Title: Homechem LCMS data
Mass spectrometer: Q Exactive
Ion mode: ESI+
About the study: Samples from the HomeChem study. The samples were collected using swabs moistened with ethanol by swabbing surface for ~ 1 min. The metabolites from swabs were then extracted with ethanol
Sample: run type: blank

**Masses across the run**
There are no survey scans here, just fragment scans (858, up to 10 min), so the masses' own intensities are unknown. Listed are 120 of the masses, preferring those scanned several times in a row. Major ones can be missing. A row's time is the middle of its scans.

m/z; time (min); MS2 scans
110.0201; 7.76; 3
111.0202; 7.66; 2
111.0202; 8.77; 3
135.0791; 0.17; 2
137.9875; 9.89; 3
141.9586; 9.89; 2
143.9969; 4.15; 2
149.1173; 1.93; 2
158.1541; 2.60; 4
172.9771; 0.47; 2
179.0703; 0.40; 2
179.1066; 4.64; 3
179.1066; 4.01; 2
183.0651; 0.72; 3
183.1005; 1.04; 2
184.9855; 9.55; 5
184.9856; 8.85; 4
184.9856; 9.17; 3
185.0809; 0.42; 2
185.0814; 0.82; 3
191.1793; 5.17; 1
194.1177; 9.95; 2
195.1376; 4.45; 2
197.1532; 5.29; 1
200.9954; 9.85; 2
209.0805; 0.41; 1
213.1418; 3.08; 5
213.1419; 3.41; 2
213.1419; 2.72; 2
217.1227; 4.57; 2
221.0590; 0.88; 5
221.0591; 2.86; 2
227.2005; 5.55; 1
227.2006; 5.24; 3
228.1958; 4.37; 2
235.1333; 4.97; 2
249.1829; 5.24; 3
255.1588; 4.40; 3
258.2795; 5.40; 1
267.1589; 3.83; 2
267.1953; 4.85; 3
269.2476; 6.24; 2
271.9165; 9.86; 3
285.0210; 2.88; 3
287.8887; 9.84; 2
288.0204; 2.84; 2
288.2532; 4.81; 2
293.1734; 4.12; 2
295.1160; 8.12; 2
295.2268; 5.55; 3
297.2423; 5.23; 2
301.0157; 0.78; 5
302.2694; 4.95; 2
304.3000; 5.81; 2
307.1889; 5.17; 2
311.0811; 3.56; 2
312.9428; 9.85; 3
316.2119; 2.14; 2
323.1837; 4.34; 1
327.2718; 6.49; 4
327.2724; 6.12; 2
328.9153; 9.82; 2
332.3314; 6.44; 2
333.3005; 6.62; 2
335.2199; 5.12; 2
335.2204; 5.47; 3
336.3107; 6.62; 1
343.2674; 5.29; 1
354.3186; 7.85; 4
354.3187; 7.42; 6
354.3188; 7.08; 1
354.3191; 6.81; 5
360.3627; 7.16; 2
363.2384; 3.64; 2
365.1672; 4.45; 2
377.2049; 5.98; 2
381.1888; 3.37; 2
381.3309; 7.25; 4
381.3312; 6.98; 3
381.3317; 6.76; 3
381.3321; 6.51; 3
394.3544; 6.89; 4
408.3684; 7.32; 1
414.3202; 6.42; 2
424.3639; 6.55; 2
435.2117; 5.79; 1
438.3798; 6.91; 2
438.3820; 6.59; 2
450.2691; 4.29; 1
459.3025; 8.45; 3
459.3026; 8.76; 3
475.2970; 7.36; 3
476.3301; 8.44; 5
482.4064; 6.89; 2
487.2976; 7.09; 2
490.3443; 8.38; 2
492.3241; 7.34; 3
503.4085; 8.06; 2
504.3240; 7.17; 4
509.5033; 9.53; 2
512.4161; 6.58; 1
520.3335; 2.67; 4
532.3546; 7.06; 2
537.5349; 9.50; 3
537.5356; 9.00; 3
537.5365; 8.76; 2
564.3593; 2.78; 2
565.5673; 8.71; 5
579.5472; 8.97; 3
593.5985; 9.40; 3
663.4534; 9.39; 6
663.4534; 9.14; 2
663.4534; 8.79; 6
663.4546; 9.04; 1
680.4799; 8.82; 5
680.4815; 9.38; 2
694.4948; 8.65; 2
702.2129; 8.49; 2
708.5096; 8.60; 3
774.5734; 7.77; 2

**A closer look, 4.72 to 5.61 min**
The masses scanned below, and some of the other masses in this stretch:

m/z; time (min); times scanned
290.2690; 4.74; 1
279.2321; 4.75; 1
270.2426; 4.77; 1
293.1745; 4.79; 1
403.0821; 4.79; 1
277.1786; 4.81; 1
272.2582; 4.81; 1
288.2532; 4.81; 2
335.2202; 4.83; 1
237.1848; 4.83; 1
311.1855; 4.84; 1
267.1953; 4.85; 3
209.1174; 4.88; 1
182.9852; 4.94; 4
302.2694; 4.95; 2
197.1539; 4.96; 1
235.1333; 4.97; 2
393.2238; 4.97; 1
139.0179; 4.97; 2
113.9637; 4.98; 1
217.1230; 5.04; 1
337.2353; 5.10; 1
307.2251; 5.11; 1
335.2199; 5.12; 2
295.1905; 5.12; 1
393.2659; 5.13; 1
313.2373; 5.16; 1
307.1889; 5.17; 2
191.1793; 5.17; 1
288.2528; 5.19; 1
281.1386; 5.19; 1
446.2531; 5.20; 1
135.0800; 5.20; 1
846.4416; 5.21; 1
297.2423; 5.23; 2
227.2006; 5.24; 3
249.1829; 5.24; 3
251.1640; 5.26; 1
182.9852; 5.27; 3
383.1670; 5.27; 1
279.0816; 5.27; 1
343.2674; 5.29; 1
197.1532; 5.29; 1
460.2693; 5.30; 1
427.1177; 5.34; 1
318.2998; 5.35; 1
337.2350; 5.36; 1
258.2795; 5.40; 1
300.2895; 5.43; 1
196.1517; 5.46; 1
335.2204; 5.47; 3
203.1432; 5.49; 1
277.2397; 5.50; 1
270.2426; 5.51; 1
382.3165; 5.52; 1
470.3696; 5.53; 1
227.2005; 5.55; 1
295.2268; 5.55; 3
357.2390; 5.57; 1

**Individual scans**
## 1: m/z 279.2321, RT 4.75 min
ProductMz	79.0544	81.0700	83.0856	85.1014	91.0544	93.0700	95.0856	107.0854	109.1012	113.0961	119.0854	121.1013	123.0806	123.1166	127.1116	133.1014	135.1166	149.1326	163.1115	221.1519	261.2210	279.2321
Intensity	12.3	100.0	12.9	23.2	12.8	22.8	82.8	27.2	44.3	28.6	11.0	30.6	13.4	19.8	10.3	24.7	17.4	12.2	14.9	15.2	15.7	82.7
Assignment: Probably FA 18:3, C18H30O2, as [M+H]+. (p = 0.80).
Peak assignments:
- m/z 79.0544 C6H7+
- m/z 81.0700 C6H9+
- m/z 83.0856 C6H11+
- m/z 85.1014 C6H13+
- m/z 91.0544 C7H7+
- m/z 93.0700 C7H9+
- m/z 95.0856 C7H11+
- m/z 107.0854 C8H11+
- m/z 109.1012 C8H13+
- m/z 113.0961 C7H13O+
- m/z 119.0854 C9H11+
- m/z 121.1013 C9H13+
- m/z 123.0806 C8H11O+
- m/z 123.1166 C9H15+
- m/z 127.1116 C8H15O+
- m/z 133.1014 C10H13+
- m/z 135.1166 C10H15+
- m/z 149.1326 C11H17+
- m/z 163.1115 C11H15O+
- m/z 261.2210 C18H29O+ (H2O lost)
- m/z 279.2321 C18H31O2+ (precursor)

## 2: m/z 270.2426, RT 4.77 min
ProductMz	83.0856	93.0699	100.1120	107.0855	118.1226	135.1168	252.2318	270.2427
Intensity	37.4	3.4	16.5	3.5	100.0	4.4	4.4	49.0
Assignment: Ion formula C16H32NO2+; adduct and structure open. (p = 1.00).
Peak assignments:
- m/z 83.0856 C6H11+
- m/z 100.1120 C6H14N+
- m/z 118.1226 C6H16NO+
- m/z 135.1168 C10H15+
- m/z 252.2318 C16H30NO+ (H2O lost)
- m/z 270.2427 C16H32NO2+ (precursor)

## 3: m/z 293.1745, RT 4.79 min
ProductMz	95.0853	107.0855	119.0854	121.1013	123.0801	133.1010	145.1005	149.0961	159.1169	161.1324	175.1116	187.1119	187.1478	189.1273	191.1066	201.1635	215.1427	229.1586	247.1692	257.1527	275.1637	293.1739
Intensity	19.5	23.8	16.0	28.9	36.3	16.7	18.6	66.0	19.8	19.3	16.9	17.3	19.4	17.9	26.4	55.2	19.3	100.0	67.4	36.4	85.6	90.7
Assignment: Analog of Damsin (C=C1C(=O)OC2C1CCC(C)C1CCC(=O)C12C); mass difference +44.0262, +C2H4O. Likely C17H24O4, observed as [M+H]+. Treat the relationship as a lead only.
Peak assignments:
- m/z 95.0853 C7H11+
- m/z 107.0855 C8H11+
- m/z 119.0854 C9H11+
- m/z 121.1013 C9H13+
- m/z 123.0801 C8H11O+
- m/z 133.1010 C10H13+
- m/z 145.1005 C11H13+
- m/z 149.0961 C10H13O+
- m/z 159.1169 C12H15+
- m/z 161.1324 C12H17+
- m/z 175.1116 C12H15O+
- m/z 187.1119 C13H15O+
- m/z 187.1478 C14H19+
- m/z 189.1273 C13H17O+
- m/z 191.1066 C12H15O2+
- m/z 215.1427 C15H19O+ (C2H6O3 lost)
- m/z 229.1586 C16H21O+ (CH2O2 + H2O lost)
- m/z 247.1692 C16H23O2+ (CH2O2 lost)
- m/z 257.1527 C17H21O2+ (2 H2O lost)
- m/z 275.1637 C17H23O3+ (H2O lost)
- m/z 293.1739 C17H25O4+ (precursor)

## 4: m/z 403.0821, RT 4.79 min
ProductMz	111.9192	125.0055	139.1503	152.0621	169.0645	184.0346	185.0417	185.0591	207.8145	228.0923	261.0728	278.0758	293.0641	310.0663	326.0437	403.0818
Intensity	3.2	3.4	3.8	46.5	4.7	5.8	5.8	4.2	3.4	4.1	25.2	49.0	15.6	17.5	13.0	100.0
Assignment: Likely formula C24H18O2S2 ([M+H]+, ion C24H19O2S2+). (p = 0.73). Likely class: Benzene and substituted derivatives.
Peak assignments:
- m/z 125.0055 C6H5OS+
- m/z 152.0621 C12H8+•
- m/z 169.0645 C12H9O+
- m/z 184.0346 C12H8S+•
- m/z 185.0417 C12H9S+
- m/z 185.0591 C12H9O2+
- m/z 261.0728 C18H13S+
- m/z 278.0758 C18H14OS+•
- m/z 293.0641 C18H13O2S+
- m/z 326.0437 C18H14O2S2+•
- m/z 403.0818 C24H19O2S2+ (precursor)
Chance of each structure:
- 1-(benzenesulfinyl)-4-[4-(benzenesulfinyl)phenyl]benzene, O=S(c1ccccc1)c1ccc(-c2ccc(S(=O)c3ccccc3)cc2)cc1 as [M+H]+ (0.44)
- O=S(c1ccccc1)c1ccc([S+](=O)(c2ccccc2)c2ccccc2)cc1 as [M]+ (in silico) (0.04)
- none of these (0.52)

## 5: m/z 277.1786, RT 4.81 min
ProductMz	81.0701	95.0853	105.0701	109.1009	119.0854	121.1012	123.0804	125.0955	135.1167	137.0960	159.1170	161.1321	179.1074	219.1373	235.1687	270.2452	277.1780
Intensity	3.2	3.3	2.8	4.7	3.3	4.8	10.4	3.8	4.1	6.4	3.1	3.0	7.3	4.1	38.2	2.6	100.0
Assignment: Precursor loses C2H2O to 235.1687. Small ions: 161.1321 C12H17+, 159.1170 C12H15+, 137.0960 C9H13O+, 135.1167 C10H15+, 123.0804 C8H11O+, 121.1012 C9H13+, 119.0854 C9H11+, 109.1009 C8H13+, 105.0701 C8H9+, 95.0853 C7H11+, 81.0701 C6H9+. Candidate ion formulas, none certain: C17H25O3+ 0.49. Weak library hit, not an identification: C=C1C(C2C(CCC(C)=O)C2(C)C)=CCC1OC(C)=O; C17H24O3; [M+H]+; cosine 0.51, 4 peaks.

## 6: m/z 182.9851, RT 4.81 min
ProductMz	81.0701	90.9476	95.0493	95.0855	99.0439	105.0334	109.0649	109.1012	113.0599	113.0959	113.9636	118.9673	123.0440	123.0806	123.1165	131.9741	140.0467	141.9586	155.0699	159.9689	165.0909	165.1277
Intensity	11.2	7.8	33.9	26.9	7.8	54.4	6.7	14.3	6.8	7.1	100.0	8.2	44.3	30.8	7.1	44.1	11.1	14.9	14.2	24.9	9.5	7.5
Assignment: Probably not a sample metabolite as such: iron adduct ion, FeC5H7N2O2+. A better scan would help confirm this. (p = 0.86)

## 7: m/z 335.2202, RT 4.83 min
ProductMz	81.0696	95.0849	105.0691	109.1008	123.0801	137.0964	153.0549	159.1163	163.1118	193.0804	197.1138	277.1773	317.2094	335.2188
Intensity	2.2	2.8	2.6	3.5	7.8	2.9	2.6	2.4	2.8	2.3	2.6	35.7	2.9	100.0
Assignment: Small ions: 163.1118 C11H15O+, 159.1163 C12H15+, 153.0549 C8H9O3+, 137.0964 C9H13O+, 109.1008 C8H13+, 95.0849 C7H11+, 81.0696 C6H9+. Candidate ion formulas, none certain: C18H32NaO4+ 0.15.

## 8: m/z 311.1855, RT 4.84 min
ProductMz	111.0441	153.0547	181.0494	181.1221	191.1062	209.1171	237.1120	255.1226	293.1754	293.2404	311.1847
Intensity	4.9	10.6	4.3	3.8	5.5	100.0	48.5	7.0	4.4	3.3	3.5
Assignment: Likely formula C17H26O5 ([M+H]+, ion C17H27O5+). (p = 0.88).
Peak assignments:
- m/z 111.0441 C6H7O2+
- m/z 153.0547 C8H9O3+
- m/z 181.0494 C9H9O4+
- m/z 191.1062 C12H15O2+
- m/z 209.1171 C12H17O3+
- m/z 237.1120 C13H17O4+ (C4H10O lost)
- m/z 255.1226 C13H19O5+ (C4H8 lost)
- m/z 293.1754 C17H25O4+ (H2O lost)
- m/z 311.1847 C17H27O5+ (precursor)

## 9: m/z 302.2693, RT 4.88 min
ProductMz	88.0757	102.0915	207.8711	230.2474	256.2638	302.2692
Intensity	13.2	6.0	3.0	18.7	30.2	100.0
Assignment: Likely formula C17H35NO3 ([M+H]+, ion C17H36NO3+). (p = 0.75).
Peak assignments:
- m/z 88.0757 C4H10NO+
- m/z 102.0915 C5H12NO+
- m/z 230.2474 C14H32NO+ (C3H4O2 lost)
- m/z 256.2638 C16H34NO+ (CH2O2 lost)
- m/z 302.2692 C17H36NO3+ (precursor)
Chance of each structure for C17H35NO3 [M+H]+:
- 2-[dodecyl(2-hydroxyethyl)amino]propanoic acid, CCCCCCCCCCCCN(CCO)C(C)C(=O)O (0.28)
- none of these (0.72)

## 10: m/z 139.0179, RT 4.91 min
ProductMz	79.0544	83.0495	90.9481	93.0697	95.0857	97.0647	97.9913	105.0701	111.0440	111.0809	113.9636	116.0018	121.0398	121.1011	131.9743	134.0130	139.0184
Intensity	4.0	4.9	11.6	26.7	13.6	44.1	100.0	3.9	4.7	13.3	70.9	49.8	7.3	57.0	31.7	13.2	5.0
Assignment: Likely inorganic or metal-containing ion. A better scan would help confirm this. (p = 0.78)

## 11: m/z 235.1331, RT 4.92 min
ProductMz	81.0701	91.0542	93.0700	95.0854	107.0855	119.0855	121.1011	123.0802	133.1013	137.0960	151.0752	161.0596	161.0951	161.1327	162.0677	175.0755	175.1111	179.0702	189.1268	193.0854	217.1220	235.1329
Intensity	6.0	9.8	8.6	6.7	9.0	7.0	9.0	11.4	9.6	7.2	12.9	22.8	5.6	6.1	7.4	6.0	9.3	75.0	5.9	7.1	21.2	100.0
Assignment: Ion formula C14H19O3+; adduct and structure open. (p = 1.00).
Peak assignments:
- m/z 81.0701 C6H9+
- m/z 91.0542 C7H7+
- m/z 93.0700 C7H9+
- m/z 95.0854 C7H11+
- m/z 107.0855 C8H11+
- m/z 119.0855 C9H11+
- m/z 121.1011 C9H13+
- m/z 123.0802 C8H11O+
- m/z 133.1013 C10H13+
- m/z 137.0960 C9H13O+ (C5H6O2 lost)
- m/z 151.0752 C9H11O2+ (C5H8O lost)
- m/z 161.0596 C10H9O2+ (C4H10O lost)
- m/z 161.1327 C12H17+ (C2H2O3 lost)
- m/z 175.0755 C11H11O2+ (C3H8O lost)
- m/z 175.1111 C12H15O+ (C2H4O2 lost)
- m/z 179.0702 C10H11O3+ (C4H8 lost)
- m/z 189.1268 C13H17O+ (CH2O2 lost)
- m/z 193.0854 C11H13O3+ (C3H6 lost)
- m/z 217.1220 C14H17O2+ (H2O lost)
- m/z 235.1329 C14H19O3+ (precursor)

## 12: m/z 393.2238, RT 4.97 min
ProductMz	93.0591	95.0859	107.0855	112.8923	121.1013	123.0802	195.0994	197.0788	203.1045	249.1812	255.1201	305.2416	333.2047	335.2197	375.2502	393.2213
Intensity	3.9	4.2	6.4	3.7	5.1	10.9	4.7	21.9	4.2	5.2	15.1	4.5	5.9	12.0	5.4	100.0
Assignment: Small ions: 121.1013 C9H13+, 107.0855 C8H11+, 95.0859 C7H11+.

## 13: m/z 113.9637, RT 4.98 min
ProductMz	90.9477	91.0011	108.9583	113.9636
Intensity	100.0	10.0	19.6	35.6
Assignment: Likely inorganic or metal-containing ion. (p = 0.80)

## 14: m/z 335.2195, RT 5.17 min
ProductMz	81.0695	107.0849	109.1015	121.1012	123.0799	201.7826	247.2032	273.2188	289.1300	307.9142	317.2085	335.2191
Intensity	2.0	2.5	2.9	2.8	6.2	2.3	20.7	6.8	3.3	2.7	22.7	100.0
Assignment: Likely formula C18H32O4 ([M+Na]+, ion C18H32NaO4+). (p = 0.94).
Peak assignments:
- m/z 81.0695 C6H9+
- m/z 107.0849 C8H11+
- m/z 109.1015 C8H13+
- m/z 121.1012 C9H13+
- m/z 123.0799 C8H11O+
- m/z 247.2032 C15H28NaO+ (C3H4O3 lost)
- m/z 273.2188 C17H30NaO+ (CH2O3 lost)
- m/z 317.2085 C18H30NaO3+ (H2O lost)
- m/z 335.2191 C18H32NaO4+ (precursor)

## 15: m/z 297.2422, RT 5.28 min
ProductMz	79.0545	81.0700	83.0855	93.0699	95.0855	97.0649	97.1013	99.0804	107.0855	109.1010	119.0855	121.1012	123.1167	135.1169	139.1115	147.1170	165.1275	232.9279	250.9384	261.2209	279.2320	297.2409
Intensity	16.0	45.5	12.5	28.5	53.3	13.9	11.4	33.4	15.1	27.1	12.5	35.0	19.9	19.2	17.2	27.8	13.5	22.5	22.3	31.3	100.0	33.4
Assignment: Ion formula C18H33O3+; adduct and structure open. (p = 1.00).
Peak assignments:
- m/z 79.0545 C6H7+
- m/z 81.0700 C6H9+
- m/z 83.0855 C6H11+
- m/z 93.0699 C7H9+
- m/z 95.0855 C7H11+
- m/z 97.0649 C6H9O+
- m/z 97.1013 C7H13+
- m/z 99.0804 C6H11O+
- m/z 107.0855 C8H11+
- m/z 109.1010 C8H13+
- m/z 119.0855 C9H11+
- m/z 121.1012 C9H13+
- m/z 123.1167 C9H15+
- m/z 135.1169 C10H15+
- m/z 139.1115 C9H15O+
- m/z 147.1170 C11H15+
- m/z 165.1275 C11H17O+
- m/z 261.2209 C18H29O+ (2 H2O lost)
- m/z 279.2320 C18H31O2+ (H2O lost)
- m/z 297.2409 C18H33O3+ (precursor)

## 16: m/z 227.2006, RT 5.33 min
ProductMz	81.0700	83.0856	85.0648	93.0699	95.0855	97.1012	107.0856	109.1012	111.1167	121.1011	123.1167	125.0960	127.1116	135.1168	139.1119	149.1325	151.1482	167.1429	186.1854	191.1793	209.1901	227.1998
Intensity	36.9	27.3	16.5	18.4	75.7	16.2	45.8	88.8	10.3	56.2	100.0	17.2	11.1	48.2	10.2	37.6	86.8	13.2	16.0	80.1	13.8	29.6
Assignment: Ion formula C14H27O2+; adduct and structure open. (p = 1.00).
Peak assignments:
- m/z 81.0700 C6H9+
- m/z 83.0856 C6H11+
- m/z 85.0648 C5H9O+
- m/z 93.0699 C7H9+
- m/z 95.0855 C7H11+
- m/z 97.1012 C7H13+
- m/z 107.0856 C8H11+
- m/z 109.1012 C8H13+
- m/z 111.1167 C8H15+
- m/z 121.1011 C9H13+
- m/z 123.1167 C9H15+
- m/z 125.0960 C8H13O+
- m/z 127.1116 C8H15O+
- m/z 139.1119 C9H15O+ (C5H12O lost)
- m/z 149.1325 C11H17+
- m/z 151.1482 C11H19+ (C3H8O2 lost)
- m/z 167.1429 C11H19O+ (C3H8O lost)
- m/z 191.1793 C14H23+ (2 H2O lost)
- m/z 209.1901 C14H25O+ (H2O lost)
- m/z 227.1998 C14H27O2+ (precursor)

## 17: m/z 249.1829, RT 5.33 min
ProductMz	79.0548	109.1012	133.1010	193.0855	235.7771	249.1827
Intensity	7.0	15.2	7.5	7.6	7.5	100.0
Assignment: Likely formula C14H26O2 ([M+Na]+, ion C14H26NaO2+). This ion alone may not settle the call. (p = 0.91).
Peak assignments:
- m/z 79.0548 C6H7+
- m/z 109.1012 C8H13+
- m/z 133.1010 C10H13+
- m/z 249.1827 C14H26NaO2+ (precursor)

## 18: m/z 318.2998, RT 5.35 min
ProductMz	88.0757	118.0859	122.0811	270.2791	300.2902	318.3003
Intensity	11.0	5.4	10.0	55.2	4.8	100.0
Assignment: Ion formula C18H40NO3+; adduct and structure open. (p = 0.99).
Peak assignments:
- m/z 88.0757 C4H10NO+
- m/z 118.0859 C5H12NO2+
- m/z 122.0811 C4H12NO3+
- m/z 270.2791 C17H36NO+ (CH4O2 lost)
- m/z 300.2902 C18H38NO2+ (H2O lost)
- m/z 318.3003 C18H40NO3+ (precursor)
Chance of each structure for C18H39NO3 [M+H]+:
- N,N-bis(2-hydroxyethyl)tetradecan-1-amine oxide, CCCCCCCCCCCCCC[N+]([O-])(CCO)CCO (0.27)
- none of these (0.73)

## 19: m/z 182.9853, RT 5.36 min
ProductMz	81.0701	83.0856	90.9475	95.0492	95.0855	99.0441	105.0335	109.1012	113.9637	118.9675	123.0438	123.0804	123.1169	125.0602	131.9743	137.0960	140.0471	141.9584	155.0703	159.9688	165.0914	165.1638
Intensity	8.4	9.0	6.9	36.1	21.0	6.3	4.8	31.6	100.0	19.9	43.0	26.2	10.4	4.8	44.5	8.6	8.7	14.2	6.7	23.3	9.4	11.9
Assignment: Probably not a sample metabolite as such: iron adduct ion, FeC5H7N2O2+. A better scan would help confirm this. (p = 0.86)

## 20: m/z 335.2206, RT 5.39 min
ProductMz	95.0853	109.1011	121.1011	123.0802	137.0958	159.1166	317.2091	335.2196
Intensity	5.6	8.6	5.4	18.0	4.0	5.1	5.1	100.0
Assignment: Precursor loses H2O to 317.2091. Candidate ion formulas, none certain: C20H31O4+ 0.79; C18H32NaO4+ 0.16. Top candidate: [M+H]+ of C20H30O4. Under C20H31O4+: assigned ions: 159.1166 C12H15+, 137.0958 C9H13O+, 123.0802 C8H11O+, 121.1011 C9H13+, 109.1011 C8H13+, 95.0853 C7H11+.

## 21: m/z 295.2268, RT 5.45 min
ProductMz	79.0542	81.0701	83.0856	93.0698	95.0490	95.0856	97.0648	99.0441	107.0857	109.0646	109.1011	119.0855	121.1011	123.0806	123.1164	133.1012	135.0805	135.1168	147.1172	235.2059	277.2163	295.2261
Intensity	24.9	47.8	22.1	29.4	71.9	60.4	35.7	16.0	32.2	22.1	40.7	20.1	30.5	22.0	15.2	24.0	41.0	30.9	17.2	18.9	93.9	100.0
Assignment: Ion formula C18H31O3+; adduct and structure open. (p = 1.00).
Peak assignments:
- m/z 79.0542 C6H7+
- m/z 81.0701 C6H9+
- m/z 83.0856 C6H11+
- m/z 93.0698 C7H9+
- m/z 95.0490 C6H7O+
- m/z 95.0856 C7H11+
- m/z 97.0648 C6H9O+
- m/z 99.0441 C5H7O2+
- m/z 107.0857 C8H11+
- m/z 109.0646 C7H9O+
- m/z 109.1011 C8H13+
- m/z 119.0855 C9H11+
- m/z 121.1011 C9H13+
- m/z 123.0806 C8H11O+
- m/z 123.1164 C9H15+
- m/z 133.1012 C10H13+
- m/z 135.0805 C9H11O+
- m/z 135.1168 C10H15+
- m/z 147.1172 C11H15+
- m/z 235.2059 C16H27O+ (C2H4O2 lost)
- m/z 277.2163 C18H29O2+ (H2O lost)
- m/z 295.2261 C18H31O3+ (precursor)

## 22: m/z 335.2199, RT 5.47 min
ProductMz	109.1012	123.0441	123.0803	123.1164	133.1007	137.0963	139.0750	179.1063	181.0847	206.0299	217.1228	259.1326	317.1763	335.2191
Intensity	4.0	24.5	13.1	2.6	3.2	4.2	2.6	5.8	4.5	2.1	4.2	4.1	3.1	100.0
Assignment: Small ions: 137.0963 C9H13O+, 133.1007 C10H13+, 123.1164 C9H15+, 123.0441 C7H7O2+, 109.1012 C8H13+. Candidate ion formulas, none certain: C18H32NaO4+ 0.09.

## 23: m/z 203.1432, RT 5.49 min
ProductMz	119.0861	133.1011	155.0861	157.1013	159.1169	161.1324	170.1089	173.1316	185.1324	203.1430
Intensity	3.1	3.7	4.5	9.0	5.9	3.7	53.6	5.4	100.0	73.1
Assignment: Ion formula C14H19O+; adduct and structure open. (p = 1.00).
Peak assignments:
- m/z 155.0861 C12H11+
- m/z 157.1013 C12H13+ (C2H6O lost)
- m/z 159.1169 C12H15+ (C2H4O lost)
- m/z 170.1089 C13H14+•
- m/z 173.1316 C13H17+ (CH2O lost)
- m/z 185.1324 C14H17+ (H2O lost)
- m/z 203.1430 C14H19O+ (precursor)

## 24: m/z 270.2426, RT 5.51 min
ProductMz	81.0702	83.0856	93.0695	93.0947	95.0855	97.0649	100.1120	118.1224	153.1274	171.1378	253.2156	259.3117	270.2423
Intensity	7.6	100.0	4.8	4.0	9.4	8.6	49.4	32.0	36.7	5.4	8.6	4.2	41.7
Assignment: Ion formula C16H32NO2+; adduct and structure open. (p = 1.00).
Peak assignments:
- m/z 81.0702 C6H9+
- m/z 83.0856 C6H11+
- m/z 93.0695 C7H9+
- m/z 95.0855 C7H11+
- m/z 97.0649 C6H9O+
- m/z 100.1120 C6H14N+
- m/z 118.1224 C6H16NO+
- m/z 153.1274 C10H17O+
- m/z 171.1378 C10H19O2+ (C6H13N lost)
- m/z 253.2156 C16H29O2+ (NH3 lost)
- m/z 270.2423 C16H32NO2+ (precursor)

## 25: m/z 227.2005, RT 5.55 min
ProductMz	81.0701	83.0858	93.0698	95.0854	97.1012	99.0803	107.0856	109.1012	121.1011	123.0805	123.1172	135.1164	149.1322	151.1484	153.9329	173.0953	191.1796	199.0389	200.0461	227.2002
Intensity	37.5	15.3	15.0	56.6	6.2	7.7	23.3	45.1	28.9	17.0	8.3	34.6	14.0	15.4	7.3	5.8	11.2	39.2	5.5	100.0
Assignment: Likely formula C14H26O2 ([M+H]+, ion C14H27O2+). (p = 0.87).
Peak assignments:
- m/z 81.0701 C6H9+
- m/z 83.0858 C6H11+
- m/z 93.0698 C7H9+
- m/z 95.0854 C7H11+
- m/z 97.1012 C7H13+
- m/z 99.0803 C6H11O+
- m/z 107.0856 C8H11+
- m/z 109.1012 C8H13+
- m/z 121.1011 C9H13+
- m/z 123.0805 C8H11O+
- m/z 123.1172 C9H15+
- m/z 149.1322 C11H17+
- m/z 151.1484 C11H19+ (C3H8O2 lost)
- m/z 191.1796 C14H23+ (2 H2O lost)
- m/z 227.2002 C14H27O2+ (precursor)
Chance of each structure for C14H26O2 [M+H]+:
- 14-hydroxytetradec-9-en-2-one, CC(=O)CCCCCCC=CCCCCO (0.12)
- none of these (0.88)

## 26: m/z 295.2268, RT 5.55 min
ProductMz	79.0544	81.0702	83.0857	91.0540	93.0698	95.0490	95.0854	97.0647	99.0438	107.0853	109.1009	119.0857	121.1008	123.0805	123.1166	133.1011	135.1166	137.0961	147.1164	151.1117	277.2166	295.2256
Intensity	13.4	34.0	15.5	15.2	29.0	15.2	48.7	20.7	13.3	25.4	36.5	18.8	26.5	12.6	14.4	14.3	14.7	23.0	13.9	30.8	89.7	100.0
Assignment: Ion formula C18H31O3+; adduct and structure open. (p = 1.00).
Peak assignments:
- m/z 79.0544 C6H7+
- m/z 81.0702 C6H9+
- m/z 83.0857 C6H11+
- m/z 91.0540 C7H7+
- m/z 93.0698 C7H9+
- m/z 95.0490 C6H7O+
- m/z 95.0854 C7H11+
- m/z 97.0647 C6H9O+
- m/z 99.0438 C5H7O2+
- m/z 107.0853 C8H11+
- m/z 109.1009 C8H13+
- m/z 119.0857 C9H11+
- m/z 121.1008 C9H13+
- m/z 123.0805 C8H11O+
- m/z 123.1166 C9H15+
- m/z 133.1011 C10H13+
- m/z 135.1166 C10H15+
- m/z 137.0961 C9H13O+
- m/z 147.1164 C11H15+
- m/z 151.1117 C10H15O+
- m/z 277.2166 C18H29O2+ (H2O lost)
- m/z 295.2256 C18H31O3+ (precursor)

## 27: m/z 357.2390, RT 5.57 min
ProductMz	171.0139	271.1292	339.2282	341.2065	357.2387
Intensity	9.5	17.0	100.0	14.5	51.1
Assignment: Formula C18H32N2O5 ([M+H]+), rings plus double bonds: 4. No structure assigned.
Peak assignments:
- m/z 271.1292 C12H19N2O5+ (C6H14 lost)
- m/z 339.2282 C18H31N2O4+ (H2O lost)
- m/z 341.2065 C17H29N2O5+ (CH4 lost)
- m/z 357.2387 C18H33N2O5+ (precursor)

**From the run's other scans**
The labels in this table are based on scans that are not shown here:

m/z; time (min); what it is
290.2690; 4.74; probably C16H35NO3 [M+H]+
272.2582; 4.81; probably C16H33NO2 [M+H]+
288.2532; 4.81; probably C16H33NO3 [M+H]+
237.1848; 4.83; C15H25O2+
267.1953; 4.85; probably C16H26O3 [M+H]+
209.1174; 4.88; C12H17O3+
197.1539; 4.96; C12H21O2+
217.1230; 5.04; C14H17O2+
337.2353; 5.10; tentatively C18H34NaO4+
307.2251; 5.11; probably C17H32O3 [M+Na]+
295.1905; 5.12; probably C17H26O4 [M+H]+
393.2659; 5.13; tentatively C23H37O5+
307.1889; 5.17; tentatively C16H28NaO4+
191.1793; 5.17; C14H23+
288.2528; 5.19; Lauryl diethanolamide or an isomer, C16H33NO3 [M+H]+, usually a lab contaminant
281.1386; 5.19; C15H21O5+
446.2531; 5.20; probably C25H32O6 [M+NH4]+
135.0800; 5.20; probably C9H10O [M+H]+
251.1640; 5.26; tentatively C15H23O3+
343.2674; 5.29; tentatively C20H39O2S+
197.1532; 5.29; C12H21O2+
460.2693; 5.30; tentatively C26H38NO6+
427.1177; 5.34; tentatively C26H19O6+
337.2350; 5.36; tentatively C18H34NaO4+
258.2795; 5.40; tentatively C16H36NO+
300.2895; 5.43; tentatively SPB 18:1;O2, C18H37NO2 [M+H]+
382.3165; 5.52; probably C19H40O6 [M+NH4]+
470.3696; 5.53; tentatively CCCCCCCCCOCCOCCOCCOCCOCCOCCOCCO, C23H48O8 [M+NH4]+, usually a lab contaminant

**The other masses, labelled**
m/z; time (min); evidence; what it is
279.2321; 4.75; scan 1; likely FA 18:3, C18H30O2 [M+H]+
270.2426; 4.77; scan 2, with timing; probably [M+H-H2O]+ of the molecule that gives 288.2532 (C16H33NO3)
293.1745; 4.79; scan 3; probably C17H24O4 [M+H]+
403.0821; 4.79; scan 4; probably C24H18O2S2 [M+H]+
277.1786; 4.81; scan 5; unlabelled
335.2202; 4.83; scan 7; unlabelled
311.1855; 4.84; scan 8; probably C17H26O5 [M+H]+
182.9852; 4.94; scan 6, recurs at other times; probably an iron adduct ion (perhaps background, or a peak's tail)
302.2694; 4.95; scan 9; probably C17H35NO3 [M+H]+
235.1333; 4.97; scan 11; C14H19O3+
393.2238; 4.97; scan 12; unlabelled
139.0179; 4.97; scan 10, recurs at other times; probably an inorganic or metal-containing ion (perhaps background, or a peak's tail)
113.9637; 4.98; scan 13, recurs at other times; probably an inorganic or metal-containing ion (perhaps background, or a peak's tail)
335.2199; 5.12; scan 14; probably C18H32O4 [M+Na]+
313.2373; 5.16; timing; probably [M+H]+ of the molecule that gives 335.2199 (C18H32O4)
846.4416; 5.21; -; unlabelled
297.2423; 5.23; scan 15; C18H33O3+
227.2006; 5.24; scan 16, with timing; probably [M+H]+ of the molecule that gives 249.1829 (C14H26O2)
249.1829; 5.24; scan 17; probably C14H26O2 [M+Na]+
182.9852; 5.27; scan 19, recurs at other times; probably an iron adduct ion (perhaps background, or a peak's tail)
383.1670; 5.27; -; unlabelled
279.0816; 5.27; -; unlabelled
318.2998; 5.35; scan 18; C18H40NO3+
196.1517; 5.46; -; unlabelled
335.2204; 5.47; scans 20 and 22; unlabelled
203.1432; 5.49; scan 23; C14H19O+
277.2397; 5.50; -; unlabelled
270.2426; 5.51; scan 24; C16H32NO2+
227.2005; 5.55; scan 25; probably C14H26O2 [M+H]+
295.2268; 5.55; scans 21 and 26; C18H31O3+
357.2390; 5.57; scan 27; probably C18H32N2O5 [M+H]+

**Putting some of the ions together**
- At 4.81 min, 2 masses probably come from one molecule, C16H33NO3: 288.2532 [M+H]+ and 270.2426 [M+H-H2O]+.
- At 5.12 min, 2 masses probably come from one molecule, C18H32O4: 335.2199 [M+Na]+ and 313.2373 [M+H]+.
- At 5.24 min, 2 masses probably come from one molecule, C14H26O2: 249.1829 [M+Na]+ and 227.2006 [M+H]+.